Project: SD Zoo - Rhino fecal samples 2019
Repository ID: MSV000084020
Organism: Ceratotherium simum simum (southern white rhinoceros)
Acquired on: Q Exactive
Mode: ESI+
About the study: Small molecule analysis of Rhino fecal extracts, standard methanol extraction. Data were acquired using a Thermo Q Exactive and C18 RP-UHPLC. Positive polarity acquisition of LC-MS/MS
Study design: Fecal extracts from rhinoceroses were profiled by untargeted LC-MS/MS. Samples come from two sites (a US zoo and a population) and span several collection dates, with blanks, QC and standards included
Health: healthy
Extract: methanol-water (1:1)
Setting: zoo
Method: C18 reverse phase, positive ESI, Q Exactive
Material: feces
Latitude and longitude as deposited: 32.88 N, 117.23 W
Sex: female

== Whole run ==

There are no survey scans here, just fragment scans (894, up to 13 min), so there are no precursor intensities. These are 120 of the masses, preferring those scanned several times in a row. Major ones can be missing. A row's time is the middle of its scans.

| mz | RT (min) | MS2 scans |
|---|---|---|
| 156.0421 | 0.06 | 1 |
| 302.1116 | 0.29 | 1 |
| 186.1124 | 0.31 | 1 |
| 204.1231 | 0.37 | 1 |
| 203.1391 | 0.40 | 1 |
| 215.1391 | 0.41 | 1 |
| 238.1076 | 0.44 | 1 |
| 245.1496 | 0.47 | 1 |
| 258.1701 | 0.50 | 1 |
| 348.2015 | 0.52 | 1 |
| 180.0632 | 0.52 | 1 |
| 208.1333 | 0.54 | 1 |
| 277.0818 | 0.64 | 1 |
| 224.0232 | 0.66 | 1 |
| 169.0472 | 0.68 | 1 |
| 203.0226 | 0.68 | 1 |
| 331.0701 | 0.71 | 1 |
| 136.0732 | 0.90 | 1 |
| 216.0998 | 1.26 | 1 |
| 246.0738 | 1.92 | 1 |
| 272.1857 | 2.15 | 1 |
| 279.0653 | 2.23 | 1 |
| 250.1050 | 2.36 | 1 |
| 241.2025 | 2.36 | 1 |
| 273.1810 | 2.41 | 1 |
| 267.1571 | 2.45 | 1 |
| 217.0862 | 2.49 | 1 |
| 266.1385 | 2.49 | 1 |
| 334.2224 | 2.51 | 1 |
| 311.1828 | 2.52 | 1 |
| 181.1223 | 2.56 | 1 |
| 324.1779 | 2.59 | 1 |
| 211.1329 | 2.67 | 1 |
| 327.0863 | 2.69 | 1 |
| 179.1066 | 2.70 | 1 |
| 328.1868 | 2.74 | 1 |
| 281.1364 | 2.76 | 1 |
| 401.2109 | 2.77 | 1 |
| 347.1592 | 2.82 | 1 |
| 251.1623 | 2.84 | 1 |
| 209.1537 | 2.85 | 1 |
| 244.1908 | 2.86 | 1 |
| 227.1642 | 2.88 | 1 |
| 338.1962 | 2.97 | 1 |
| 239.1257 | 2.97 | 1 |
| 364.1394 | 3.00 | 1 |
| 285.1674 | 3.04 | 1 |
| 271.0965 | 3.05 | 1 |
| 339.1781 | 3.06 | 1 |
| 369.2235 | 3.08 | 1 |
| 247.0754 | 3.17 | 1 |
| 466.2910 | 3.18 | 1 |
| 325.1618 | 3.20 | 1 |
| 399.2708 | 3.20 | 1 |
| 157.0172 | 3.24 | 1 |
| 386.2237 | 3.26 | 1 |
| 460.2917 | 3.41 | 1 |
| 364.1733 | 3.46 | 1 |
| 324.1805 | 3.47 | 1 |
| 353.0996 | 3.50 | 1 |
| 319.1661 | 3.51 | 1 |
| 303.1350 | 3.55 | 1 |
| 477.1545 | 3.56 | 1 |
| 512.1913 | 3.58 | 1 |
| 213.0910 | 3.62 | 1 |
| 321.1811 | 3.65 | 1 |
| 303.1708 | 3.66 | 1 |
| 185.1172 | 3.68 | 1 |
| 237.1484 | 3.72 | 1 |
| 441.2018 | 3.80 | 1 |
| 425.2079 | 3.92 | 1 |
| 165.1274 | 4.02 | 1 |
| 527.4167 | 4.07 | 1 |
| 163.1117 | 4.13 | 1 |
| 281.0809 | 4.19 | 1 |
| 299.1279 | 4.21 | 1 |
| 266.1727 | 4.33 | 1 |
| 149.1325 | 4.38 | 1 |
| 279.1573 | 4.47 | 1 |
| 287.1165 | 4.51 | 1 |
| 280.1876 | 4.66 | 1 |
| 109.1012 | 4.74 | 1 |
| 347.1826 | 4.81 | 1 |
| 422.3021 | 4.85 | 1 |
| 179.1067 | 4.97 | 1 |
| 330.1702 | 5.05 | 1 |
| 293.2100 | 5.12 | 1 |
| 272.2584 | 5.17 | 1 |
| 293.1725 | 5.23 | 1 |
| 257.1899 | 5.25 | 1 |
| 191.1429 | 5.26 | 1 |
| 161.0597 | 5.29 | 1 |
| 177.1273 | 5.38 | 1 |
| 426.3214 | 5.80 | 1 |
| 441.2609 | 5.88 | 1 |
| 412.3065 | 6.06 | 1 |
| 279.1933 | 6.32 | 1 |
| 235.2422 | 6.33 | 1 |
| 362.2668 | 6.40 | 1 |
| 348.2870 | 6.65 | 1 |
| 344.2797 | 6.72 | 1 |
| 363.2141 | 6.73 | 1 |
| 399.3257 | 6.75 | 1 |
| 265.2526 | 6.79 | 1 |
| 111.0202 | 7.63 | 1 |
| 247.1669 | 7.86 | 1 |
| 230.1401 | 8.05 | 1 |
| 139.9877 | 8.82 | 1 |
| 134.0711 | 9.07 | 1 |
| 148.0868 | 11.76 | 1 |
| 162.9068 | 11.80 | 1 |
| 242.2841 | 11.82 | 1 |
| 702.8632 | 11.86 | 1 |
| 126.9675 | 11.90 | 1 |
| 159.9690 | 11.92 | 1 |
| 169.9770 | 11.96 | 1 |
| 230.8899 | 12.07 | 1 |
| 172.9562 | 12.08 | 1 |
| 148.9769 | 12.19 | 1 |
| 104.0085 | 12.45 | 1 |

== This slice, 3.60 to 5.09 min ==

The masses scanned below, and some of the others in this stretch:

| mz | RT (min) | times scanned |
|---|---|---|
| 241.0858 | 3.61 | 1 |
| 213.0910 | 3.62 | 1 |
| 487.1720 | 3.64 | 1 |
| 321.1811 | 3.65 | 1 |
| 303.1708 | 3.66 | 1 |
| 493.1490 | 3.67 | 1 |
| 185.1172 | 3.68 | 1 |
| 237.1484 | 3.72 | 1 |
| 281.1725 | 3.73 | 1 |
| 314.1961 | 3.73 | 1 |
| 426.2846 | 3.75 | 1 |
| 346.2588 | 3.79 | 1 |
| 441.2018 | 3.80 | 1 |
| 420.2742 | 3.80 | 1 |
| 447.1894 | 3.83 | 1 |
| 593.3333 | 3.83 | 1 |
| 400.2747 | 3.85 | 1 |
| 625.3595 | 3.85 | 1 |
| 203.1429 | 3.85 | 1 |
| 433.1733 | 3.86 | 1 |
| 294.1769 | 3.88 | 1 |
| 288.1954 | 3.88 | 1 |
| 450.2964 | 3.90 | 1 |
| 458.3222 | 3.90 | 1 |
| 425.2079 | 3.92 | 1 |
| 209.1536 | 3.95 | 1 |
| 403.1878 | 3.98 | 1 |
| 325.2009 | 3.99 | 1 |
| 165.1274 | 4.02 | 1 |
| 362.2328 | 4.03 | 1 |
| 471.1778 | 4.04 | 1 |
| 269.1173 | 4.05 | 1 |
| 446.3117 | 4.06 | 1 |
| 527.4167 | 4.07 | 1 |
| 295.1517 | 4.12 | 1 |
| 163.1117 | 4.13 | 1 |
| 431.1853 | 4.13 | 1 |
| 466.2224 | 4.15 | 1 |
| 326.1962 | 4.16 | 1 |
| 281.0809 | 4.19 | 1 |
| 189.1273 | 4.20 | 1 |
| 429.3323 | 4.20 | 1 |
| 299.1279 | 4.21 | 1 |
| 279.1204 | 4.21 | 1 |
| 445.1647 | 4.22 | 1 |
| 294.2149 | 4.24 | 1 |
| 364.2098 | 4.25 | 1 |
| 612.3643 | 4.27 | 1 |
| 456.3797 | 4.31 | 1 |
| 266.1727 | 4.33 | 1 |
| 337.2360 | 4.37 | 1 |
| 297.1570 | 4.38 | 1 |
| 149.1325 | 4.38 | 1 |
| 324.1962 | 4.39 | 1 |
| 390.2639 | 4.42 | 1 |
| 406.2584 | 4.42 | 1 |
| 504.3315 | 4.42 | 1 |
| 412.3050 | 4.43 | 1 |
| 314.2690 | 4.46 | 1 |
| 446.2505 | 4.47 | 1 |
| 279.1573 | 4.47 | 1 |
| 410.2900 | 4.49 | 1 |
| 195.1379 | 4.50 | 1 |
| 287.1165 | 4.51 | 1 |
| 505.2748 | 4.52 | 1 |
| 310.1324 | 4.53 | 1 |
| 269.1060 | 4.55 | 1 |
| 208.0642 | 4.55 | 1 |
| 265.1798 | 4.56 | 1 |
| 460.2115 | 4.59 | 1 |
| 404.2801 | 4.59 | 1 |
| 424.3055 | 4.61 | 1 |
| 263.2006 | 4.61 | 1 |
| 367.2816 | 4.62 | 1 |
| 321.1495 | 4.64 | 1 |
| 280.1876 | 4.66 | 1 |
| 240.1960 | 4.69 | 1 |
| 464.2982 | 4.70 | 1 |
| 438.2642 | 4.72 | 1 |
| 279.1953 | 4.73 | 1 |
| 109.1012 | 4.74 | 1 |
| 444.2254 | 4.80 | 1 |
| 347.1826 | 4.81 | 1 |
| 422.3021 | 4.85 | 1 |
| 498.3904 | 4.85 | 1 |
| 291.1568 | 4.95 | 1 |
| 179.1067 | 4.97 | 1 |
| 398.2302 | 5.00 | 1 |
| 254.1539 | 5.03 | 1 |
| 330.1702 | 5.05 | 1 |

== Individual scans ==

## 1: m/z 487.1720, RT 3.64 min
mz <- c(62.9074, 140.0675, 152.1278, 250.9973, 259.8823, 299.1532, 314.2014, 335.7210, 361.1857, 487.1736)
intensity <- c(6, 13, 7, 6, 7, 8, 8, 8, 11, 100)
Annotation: Tentative composition C27H28NaO7+. This ion alone may not settle the call.

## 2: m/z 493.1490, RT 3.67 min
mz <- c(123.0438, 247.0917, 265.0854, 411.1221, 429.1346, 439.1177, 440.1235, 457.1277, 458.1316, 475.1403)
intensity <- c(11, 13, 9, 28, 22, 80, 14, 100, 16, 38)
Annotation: Ion C27H25O9+, likely [M+H]+ of C27H24O9; structure open. Confidence 0.84.
Fragment ions: 123.0438: C7H7O2+; 265.0854: C17H13O3+; 411.1221: C26H19O5+; 429.1346: C26H21O6+ (CH2O2 + H2O lost); 439.1177: C27H19O6+ (3 H2O lost); 457.1277: C27H21O7+ (2 H2O lost); 475.1403: C27H23O8+ (H2O lost)

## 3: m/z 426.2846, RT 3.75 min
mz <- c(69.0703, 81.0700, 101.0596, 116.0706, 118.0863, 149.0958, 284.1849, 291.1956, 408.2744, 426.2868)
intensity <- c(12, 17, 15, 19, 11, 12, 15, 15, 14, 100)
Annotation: Tentative composition C23H40NO6+. Confidence 0.83.
Fragment ions: 69.0703: C5H9+; 81.0700: C6H9+; 101.0596: C5H9O2+; 116.0706: C5H10NO2+; 118.0863: C5H12NO2+; 149.0958: C10H13O+; 284.1849: C15H26NO4+ (C8H14O2 lost); 291.1956: C18H27O3+ (C5H13NO3 lost); 408.2744: C23H38NO5+ (H2O lost); 426.2868: precursor

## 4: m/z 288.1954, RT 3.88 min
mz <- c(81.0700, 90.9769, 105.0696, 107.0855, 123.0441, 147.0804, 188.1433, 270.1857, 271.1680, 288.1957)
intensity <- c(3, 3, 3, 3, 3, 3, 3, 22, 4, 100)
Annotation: Tentative composition C18H26NO2+. Confidence 0.89.
Fragment ions: 81.0700: C6H9+; 105.0696: C8H9+ (C10H17NO2 lost); 107.0855: C8H11+ (C10H15NO2 lost); 123.0441: C7H7O2+ (C11H19N lost); 147.0804: C10H11O+ (C8H15NO lost); 188.1433: C13H18N+ (C5H8O2 lost); 270.1857: C18H24NO+ (H2O lost); 288.1957: precursor

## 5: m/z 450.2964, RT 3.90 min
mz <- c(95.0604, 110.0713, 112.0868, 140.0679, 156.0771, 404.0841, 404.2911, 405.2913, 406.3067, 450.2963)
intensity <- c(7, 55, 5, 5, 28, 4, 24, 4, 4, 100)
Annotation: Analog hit: FA 18:2 amide of histidine | [M+H]+ | delta +31.9898 | +O2. Ion C24H40N3O5+, neutral C24H39N3O5. Reads as two more oxygens. Treat the relationship as a lead only.
Fragment ions: 95.0604: C5H7N2+; 110.0713: C5H8N3+; 112.0868: C5H10N3+; 156.0771: C6H10N3O2+; 404.2911: C23H38N3O3+ (CH2O2 lost); 450.2963: precursor

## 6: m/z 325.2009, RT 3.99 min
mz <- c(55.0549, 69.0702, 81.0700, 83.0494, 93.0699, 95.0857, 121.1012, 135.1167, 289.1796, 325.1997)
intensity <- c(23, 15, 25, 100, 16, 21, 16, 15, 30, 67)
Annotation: Ion formula C18H29O5+; adduct and structure open. Confidence 1.00.
Fragment ions: 55.0549: C4H7+; 69.0702: C5H9+; 81.0700: C6H9+; 83.0494: C5H7O+; 93.0699: C7H9+; 95.0857: C7H11+; 121.1012: C9H13+; 135.1167: C10H15+ (C8H14O5 lost); 289.1796: C18H25O3+ (2 H2O lost); 325.1997: precursor

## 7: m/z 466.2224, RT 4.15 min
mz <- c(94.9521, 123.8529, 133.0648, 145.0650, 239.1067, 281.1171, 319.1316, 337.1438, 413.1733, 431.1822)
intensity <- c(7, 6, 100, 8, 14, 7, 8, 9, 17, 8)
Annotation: Ion C27H32NO6+, likely [M+NH4]+ of C27H28O6; structure open. Confidence 0.97.
Fragment ions: 133.0648: C9H9O+; 145.0650: C10H9O+; 239.1067: C16H15O2+; 281.1171: C18H17O3+ (C9H15NO3 lost); 337.1438: C21H21O4+ (C6H11NO2 lost)

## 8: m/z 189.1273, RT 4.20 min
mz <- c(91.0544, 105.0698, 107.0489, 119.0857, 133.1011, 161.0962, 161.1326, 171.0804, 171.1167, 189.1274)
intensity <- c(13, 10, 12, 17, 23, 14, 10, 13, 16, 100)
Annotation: Ion formula C13H17O+; adduct and structure open. Confidence 0.99.
Fragment ions: 91.0544: C7H7+ (C6H10O lost); 105.0698: C8H9+ (C5H8O lost); 107.0489: C7H7O+ (C6H10 lost); 119.0857: C9H11+ (C4H6O lost); 133.1011: C10H13+ (C3H4O lost); 161.0962: C11H13O+ (C2H4 lost); 161.1326: C12H17+ (CO lost); 171.1167: C13H15+ (H2O lost); 189.1274: precursor

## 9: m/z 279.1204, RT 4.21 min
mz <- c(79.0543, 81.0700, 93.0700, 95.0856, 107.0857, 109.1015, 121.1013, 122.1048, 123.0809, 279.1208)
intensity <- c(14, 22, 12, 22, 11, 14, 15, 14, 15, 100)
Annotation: Ion formula C13H20NaO5+; adduct and structure open. This ion alone may not settle the call. Confidence 0.94.
Fragment ions: 79.0543: C6H7+; 81.0700: C6H9+ (C7H11NaO5 lost); 93.0700: C7H9+ (C6H11NaO5 lost); 95.0856: C7H11+ (C6H9NaO5 lost); 107.0857: C8H11+ (C5H9NaO5 lost); 109.1015: C8H13+ (C5H7NaO5 lost); 121.1013: C9H13+ (C4H7NaO5 lost); 123.0809: C8H11O+ (C5H9NaO4 lost); 279.1208: precursor

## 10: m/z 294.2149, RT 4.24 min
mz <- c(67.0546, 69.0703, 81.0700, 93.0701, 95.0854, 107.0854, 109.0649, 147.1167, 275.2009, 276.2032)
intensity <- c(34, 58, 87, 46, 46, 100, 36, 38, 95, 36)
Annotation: Tentative composition C18H29O3+. The selected precursor is its M+1 isotope peak. Confidence 0.87.

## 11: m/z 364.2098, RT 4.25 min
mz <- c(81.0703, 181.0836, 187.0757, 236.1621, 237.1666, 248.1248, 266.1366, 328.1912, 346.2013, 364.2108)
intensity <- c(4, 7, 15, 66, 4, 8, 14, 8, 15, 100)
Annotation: Tentative composition C18H31NNaO5+. Confidence 0.88.
Fragment ions: 81.0703: C6H9+; 181.0836: C8H14NaO3+ (C10H17NO2 lost); 187.0757: C12H11O2+; 236.1621: C12H23NNaO2+ (C6H8O3 lost); 266.1366: C12H21NNaO4+ (C6H10O lost); 364.2108: precursor

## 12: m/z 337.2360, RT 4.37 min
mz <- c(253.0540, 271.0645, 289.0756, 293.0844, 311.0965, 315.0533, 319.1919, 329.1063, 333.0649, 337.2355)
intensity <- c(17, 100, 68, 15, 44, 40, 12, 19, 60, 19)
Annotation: Tentative composition C18H34NaO4+. This spectrum alone may not be enough to confirm it. Much of the strong signal is not assigned to this ion.

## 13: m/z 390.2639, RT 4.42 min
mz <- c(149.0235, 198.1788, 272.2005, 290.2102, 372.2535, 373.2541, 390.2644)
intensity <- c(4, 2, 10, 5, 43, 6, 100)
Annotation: Ion C23H36NO4+, likely [M+H]+ of C23H35NO4; structure open. Confidence 0.85.
Fragment ions: 149.0235: C8H5O3+; 272.2005: C18H26NO+ (C5H10O3 lost); 372.2535: C23H34NO3+ (H2O lost); 390.2644: precursor

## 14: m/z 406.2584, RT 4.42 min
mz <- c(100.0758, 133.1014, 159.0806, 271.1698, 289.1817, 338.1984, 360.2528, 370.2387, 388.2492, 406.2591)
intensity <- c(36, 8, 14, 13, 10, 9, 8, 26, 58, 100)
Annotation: Ion formula C23H36NO5+; adduct and structure open. Confidence 0.99.
Fragment ions: 100.0758: C5H10NO+; 133.1014: C10H13+; 159.0806: C11H11O+; 271.1698: C18H23O2+ (C5H13NO3 lost); 289.1817: C21H23N+•; 360.2528: C22H34NO3+ (CH2O2 lost); 370.2387: C23H32NO3+ (2 H2O lost); 388.2492: C23H34NO4+ (H2O lost); 406.2591: precursor

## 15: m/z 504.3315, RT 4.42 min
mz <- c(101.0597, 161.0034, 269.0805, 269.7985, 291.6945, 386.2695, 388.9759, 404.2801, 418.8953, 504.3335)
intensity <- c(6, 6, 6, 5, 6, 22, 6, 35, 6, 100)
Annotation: Tentative composition C29H46NO6+. A better scan would help confirm this. Confidence 0.87.
Fragment ions: 101.0597: C5H9O2+; 269.0805: C16H13O4+; 386.2695: C24H36NO3+ (C5H10O3 lost); 404.2801: C24H38NO4+ (C5H8O2 lost); 504.3335: precursor

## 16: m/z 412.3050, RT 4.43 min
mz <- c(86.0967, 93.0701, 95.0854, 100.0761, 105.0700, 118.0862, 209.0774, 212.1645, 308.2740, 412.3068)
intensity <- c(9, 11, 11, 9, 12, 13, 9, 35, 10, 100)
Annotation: Ion C23H42NO5+, likely [M+H]+ of C23H41NO5; structure open. A better scan would help confirm this. Confidence 0.76.
Fragment ions: 86.0967: C5H12N+; 93.0701: C7H9+; 95.0854: C7H11+; 100.0761: C5H10NO+; 105.0700: C8H9+; 118.0862: C5H12NO2+; 212.1645: C12H22NO2+; 412.3068: precursor

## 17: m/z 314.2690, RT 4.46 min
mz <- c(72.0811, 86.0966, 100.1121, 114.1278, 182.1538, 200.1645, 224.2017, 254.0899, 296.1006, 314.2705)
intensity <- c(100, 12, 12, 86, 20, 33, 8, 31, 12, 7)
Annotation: Tentative composition C18H36NO3+. Confidence 0.88.
Fragment ions: 72.0811: C4H10N+; 86.0966: C5H12N+; 100.1121: C6H14N+; 114.1278: C7H16N+; 182.1538: C11H20NO+ (C7H16O2 lost); 200.1645: C11H22NO2+ (C7H14O lost); 224.2017: C14H26NO+ (C4H10O2 lost); 314.2705: precursor

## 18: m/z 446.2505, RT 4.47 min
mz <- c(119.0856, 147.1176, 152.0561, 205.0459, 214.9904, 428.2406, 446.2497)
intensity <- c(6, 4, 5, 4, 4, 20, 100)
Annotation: Tentative composition C23H37NNaO6+. Confidence 0.52.
Fragment ions: 119.0856: C9H11+; 147.1176: C11H15+; 152.0561: C4H10NO5+; 428.2406: C23H35NNaO5+ (H2O lost); 446.2497: precursor

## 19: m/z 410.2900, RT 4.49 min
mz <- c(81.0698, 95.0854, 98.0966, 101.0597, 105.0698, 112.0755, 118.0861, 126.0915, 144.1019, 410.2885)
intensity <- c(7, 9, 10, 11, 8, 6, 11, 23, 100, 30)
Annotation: Tentative composition C23H40NO5+. Confidence 0.86.
Fragment ions: 81.0698: C6H9+; 95.0854: C7H11+; 98.0966: C6H12N+; 101.0597: C5H9O2+; 105.0698: C8H9+; 112.0755: C6H10NO+; 118.0861: C5H12NO2+; 126.0915: C7H12NO+; 144.1019: C7H14NO2+; 410.2885: precursor

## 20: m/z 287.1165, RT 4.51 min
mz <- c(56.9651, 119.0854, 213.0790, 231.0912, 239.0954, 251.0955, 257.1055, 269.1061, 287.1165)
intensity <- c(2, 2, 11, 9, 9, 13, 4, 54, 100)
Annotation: Reads as metal adduct ion. Confidence 0.66.

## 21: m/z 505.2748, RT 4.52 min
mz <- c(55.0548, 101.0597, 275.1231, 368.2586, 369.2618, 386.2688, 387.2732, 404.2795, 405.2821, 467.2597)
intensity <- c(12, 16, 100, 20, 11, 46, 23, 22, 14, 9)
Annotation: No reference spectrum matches. No formula scored well. Small ions: 101.0597 C5H9O2+.

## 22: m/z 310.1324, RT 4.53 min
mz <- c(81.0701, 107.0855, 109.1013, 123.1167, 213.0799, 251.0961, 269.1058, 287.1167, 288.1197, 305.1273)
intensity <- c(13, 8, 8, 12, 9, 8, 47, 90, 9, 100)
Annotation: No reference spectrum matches. No formula scored well. Small ions: 123.1167 C9H15+, 109.1013 C8H13+, 107.0855 C8H11+, 81.0701 C6H9+.

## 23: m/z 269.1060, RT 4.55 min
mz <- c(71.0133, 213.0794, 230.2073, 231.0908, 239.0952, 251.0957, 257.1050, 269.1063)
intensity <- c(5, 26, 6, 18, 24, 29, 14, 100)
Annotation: Reads as metal adduct ion. Confidence 0.94.

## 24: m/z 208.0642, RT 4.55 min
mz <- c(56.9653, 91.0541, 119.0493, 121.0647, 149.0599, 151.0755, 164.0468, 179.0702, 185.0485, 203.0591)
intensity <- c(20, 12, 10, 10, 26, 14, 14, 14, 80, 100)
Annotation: Reads as calcium adduct ion (CaC9H14NO2+). Confidence 0.76.

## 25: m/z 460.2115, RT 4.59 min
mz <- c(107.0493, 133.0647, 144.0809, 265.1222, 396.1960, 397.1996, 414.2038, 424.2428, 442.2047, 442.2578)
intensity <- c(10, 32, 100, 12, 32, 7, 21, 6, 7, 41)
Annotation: Tentative composition C28H30NO5+. Confidence 0.84.
Fragment ions: 107.0493: C7H7O+; 133.0647: C9H9O+; 144.0809: C10H10N+; 265.1222: C18H17O2+ (C10H13NO3 lost); 396.1960: C27H26NO2+ (CH2O2 + H2O lost)

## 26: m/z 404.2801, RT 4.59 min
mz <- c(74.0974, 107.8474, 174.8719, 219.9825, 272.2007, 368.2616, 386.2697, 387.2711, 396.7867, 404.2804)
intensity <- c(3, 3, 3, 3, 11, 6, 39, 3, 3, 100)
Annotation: Tentative composition C24H38NO4+. A better scan would help confirm this. Confidence 0.80.
Fragment ions: 74.0974: C4H12N+; 272.2007: C18H26NO+ (C6H12O3 lost); 386.2697: C24H36NO3+ (H2O lost); 404.2804: precursor

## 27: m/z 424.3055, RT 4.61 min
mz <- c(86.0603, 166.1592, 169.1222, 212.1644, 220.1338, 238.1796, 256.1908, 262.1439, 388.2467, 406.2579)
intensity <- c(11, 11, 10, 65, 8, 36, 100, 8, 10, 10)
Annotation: Tentative composition C24H42NO5+. Confidence 0.66.
Fragment ions: 86.0603: C4H8NO+; 166.1592: C11H20N+; 169.1222: C10H17O2+; 212.1644: C12H22NO2+; 220.1338: C13H18NO2+; 238.1796: C14H24NO2+ (C10H18O3 lost); 256.1908: C14H26NO3+ (C10H16O2 lost)

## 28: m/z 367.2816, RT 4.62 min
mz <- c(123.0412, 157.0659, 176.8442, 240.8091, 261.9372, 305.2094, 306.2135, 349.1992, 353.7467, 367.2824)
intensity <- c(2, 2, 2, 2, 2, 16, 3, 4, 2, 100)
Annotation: Ion formula C20H40NaO4+; adduct and structure open. A better scan would help confirm this. Confidence 0.95.
Fragment ions: 123.0412: C5H8NaO2+; 367.2824: precursor
Chance of each structure for C20H40O4 [M+Na]+: Solutol HS 15, CCCCCCC(O)CCCCCCCCCCC(=O)OCCO, p=18%; something else, p=82%

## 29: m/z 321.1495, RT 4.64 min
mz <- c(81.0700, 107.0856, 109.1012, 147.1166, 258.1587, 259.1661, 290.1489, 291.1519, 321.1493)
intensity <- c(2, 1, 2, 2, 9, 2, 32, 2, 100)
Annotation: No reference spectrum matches. No formula scored well. Small ions: 109.1012 C8H13+, 81.0700 C6H9+.

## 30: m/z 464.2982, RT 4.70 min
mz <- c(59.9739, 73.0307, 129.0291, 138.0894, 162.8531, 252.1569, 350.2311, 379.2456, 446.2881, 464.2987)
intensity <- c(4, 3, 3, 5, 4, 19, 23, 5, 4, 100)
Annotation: Tentative composition C24H43NNaO6+. Confidence 0.53.
Fragment ions: 138.0894: C6H13NNaO+; 252.1569: C12H23NNaO3+; 350.2311: C18H33NNaO4+ (C6H10O2 lost); 379.2456: C20H36NaO5+ (C4H7NO lost); 446.2881: C24H41NNaO5+ (H2O lost); 464.2987: precursor

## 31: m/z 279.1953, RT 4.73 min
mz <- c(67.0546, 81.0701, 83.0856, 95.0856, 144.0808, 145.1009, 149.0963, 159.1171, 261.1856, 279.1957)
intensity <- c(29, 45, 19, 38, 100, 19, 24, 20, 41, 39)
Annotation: Ion formula C17H27O3+; adduct and structure open. Confidence 0.99.
Fragment ions: 67.0546: C5H7+; 81.0701: C6H9+ (C11H18O3 lost); 83.0856: C6H11+ (C11H16O3 lost); 95.0856: C7H11+ (C10H16O3 lost); 145.1009: C11H13+ (C6H14O3 lost); 149.0963: C10H13O+ (C7H14O2 lost); 159.1171: C12H15+ (C5H12O3 lost); 261.1856: C17H25O2+ (H2O lost); 279.1957: precursor

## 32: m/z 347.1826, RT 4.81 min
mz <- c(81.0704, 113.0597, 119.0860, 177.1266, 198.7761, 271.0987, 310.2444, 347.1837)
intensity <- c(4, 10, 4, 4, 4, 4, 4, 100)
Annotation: Ion formula C18H28NaO5+; adduct and structure open. This ion alone may not settle the call. Confidence 0.91.
Fragment ions: 81.0704: C6H9+; 113.0597: C6H9O2+; 119.0860: C9H11+; 177.1266: C12H17O+ (C6H11NaO4 lost); 347.1837: precursor

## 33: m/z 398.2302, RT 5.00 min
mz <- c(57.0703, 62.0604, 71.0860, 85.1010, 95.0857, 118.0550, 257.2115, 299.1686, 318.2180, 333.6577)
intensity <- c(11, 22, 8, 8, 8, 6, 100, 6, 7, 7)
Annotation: Fragments are those of a lysophosphatidylethanolamine. Mass fits LPE 12:0, C17H36NO7P, as [M+H]+. Branching and the place of the chain on the backbone are not determined.
Fragment ions: 57.0703: C4H9+; 62.0604: C2H8NO+; 71.0860: C5H11+; 85.1010: C6H13+; 95.0857: C7H11+; 257.2115: C15H29O3+ (C2H8NO4P lost)

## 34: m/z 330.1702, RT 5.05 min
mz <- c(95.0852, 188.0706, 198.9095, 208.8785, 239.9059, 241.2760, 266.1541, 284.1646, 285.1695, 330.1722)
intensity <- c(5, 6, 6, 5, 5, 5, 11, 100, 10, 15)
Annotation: Ion C19H24NO4+, likely [M+H]+ of C19H23NO4; structure open. Confidence 0.95.
Fragment ions: 95.0852: C7H11+; 188.0706: C11H10NO2+ (C8H14O2 lost); 266.1541: C18H20NO+ (CH2O2 + H2O lost); 284.1646: C18H22NO2+ (CH2O2 lost); 330.1722: precursor
Chance of each structure for C19H23NO4 [M+H]+: O=C(O)C(CC1CCCCC1)N1CC(Oc2ccccc2)=CC1=O, p=14%; something else, p=86%

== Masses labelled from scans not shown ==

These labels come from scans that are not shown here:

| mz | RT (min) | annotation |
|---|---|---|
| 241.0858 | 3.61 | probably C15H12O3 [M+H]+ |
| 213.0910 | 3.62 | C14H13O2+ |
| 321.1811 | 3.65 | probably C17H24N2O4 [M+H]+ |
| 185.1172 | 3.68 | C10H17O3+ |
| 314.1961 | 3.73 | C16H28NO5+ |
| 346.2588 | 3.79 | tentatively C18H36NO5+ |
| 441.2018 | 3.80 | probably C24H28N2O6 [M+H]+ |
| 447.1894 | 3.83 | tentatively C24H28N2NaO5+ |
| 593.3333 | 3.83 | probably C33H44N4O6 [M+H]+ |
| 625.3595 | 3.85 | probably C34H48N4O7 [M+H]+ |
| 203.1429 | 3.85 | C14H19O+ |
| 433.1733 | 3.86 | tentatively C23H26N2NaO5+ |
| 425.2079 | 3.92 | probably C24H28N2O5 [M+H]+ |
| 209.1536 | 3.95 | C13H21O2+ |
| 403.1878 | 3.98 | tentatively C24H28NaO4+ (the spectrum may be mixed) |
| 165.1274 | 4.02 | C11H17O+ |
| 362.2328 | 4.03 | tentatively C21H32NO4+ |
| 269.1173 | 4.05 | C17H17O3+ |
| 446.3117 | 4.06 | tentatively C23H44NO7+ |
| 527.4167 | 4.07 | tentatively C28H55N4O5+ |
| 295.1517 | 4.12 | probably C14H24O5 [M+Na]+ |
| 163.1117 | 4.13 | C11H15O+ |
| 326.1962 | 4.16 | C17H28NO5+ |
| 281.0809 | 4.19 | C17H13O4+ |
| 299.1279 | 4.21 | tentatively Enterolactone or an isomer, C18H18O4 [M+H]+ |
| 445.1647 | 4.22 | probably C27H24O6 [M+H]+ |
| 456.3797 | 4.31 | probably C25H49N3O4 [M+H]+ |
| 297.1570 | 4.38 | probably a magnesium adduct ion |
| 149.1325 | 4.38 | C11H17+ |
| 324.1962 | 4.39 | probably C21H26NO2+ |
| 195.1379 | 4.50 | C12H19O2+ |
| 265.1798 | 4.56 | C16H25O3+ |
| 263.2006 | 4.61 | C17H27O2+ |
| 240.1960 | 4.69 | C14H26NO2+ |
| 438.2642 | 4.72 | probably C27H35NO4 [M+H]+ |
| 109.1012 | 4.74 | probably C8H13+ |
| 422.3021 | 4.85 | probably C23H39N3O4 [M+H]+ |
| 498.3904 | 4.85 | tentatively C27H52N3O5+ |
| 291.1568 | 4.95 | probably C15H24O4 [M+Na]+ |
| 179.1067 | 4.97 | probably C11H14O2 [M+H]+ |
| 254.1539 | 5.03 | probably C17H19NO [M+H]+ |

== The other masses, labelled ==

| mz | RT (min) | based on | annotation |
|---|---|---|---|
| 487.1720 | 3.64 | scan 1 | tentatively C27H28NaO7+ |
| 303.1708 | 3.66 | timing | probably [M+H-H2O]+ of the molecule that gives 321.1811 (C17H24N2O4) |
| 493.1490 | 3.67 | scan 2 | probably C27H24O9 [M+H]+ |
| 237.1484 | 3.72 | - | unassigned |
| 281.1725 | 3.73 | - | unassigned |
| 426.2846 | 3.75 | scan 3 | tentatively C23H40NO6+ |
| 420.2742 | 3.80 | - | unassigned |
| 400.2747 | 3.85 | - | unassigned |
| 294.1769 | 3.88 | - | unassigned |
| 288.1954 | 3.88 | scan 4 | tentatively C18H26NO2+ |
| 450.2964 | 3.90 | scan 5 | probably C24H39N3O5 [M+H]+ |
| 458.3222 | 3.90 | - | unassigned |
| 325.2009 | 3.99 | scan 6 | C18H29O5+ |
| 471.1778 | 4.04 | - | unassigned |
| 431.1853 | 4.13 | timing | probably [M+H-H2O]+ of the molecule that gives 466.2224 (C27H28O6) |
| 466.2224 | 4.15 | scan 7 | probably C27H28O6 [M+NH4]+ |
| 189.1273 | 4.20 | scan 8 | C13H17O+ |
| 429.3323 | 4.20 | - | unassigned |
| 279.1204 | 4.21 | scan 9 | probably C13H20NaO5+ |
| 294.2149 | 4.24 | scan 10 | perhaps an isotope peak of C18H29O3+ |
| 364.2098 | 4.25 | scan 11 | tentatively C18H31NNaO5+ |
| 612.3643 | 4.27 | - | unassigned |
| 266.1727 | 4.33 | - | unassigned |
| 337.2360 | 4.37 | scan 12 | tentatively C18H34NaO4+ (the spectrum may be mixed) |
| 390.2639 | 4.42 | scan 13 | probably C23H35NO4 [M+H]+ |
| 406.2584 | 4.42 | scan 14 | C23H36NO5+ |
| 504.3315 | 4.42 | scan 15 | tentatively C29H46NO6+ |
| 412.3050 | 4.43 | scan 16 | probably C23H41NO5 [M+H]+ |
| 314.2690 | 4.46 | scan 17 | tentatively C18H36NO3+ |
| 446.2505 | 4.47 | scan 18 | tentatively C23H37NNaO6+ |
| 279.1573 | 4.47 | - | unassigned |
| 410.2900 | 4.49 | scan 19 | tentatively C23H40NO5+ |
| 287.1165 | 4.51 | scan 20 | probably a metal adduct ion |
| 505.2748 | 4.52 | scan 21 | unassigned |
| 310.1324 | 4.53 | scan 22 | unassigned |
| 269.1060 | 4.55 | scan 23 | probably a metal adduct ion |
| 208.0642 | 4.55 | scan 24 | probably a calcium adduct ion |
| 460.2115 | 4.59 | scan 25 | tentatively C28H30NO5+ |
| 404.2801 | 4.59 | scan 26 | tentatively C24H38NO4+ |
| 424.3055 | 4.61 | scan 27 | tentatively C24H42NO5+ |
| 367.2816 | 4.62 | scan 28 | probably C20H40NaO4+ |
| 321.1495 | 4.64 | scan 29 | unassigned |
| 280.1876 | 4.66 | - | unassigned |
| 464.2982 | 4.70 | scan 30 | tentatively C24H43NNaO6+ |
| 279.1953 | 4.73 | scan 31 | C17H27O3+ |
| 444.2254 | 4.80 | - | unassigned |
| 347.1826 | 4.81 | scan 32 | probably C18H28NaO5+ |
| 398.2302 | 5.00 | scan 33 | LPE 12:0, C17H36NO7P [M+H]+ |
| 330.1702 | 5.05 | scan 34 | probably C19H23NO4 [M+H]+ |

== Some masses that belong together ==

- At 3.65 min, 2 masses probably come from one molecule, C17H24N2O4: 321.1811 [M+H]+ and 303.1708 [M+H-H2O]+.
- At 4.15 min, 2 masses probably come from one molecule, C27H28O6: 466.2224 [M+NH4]+ and 431.1853 [M+H-H2O]+.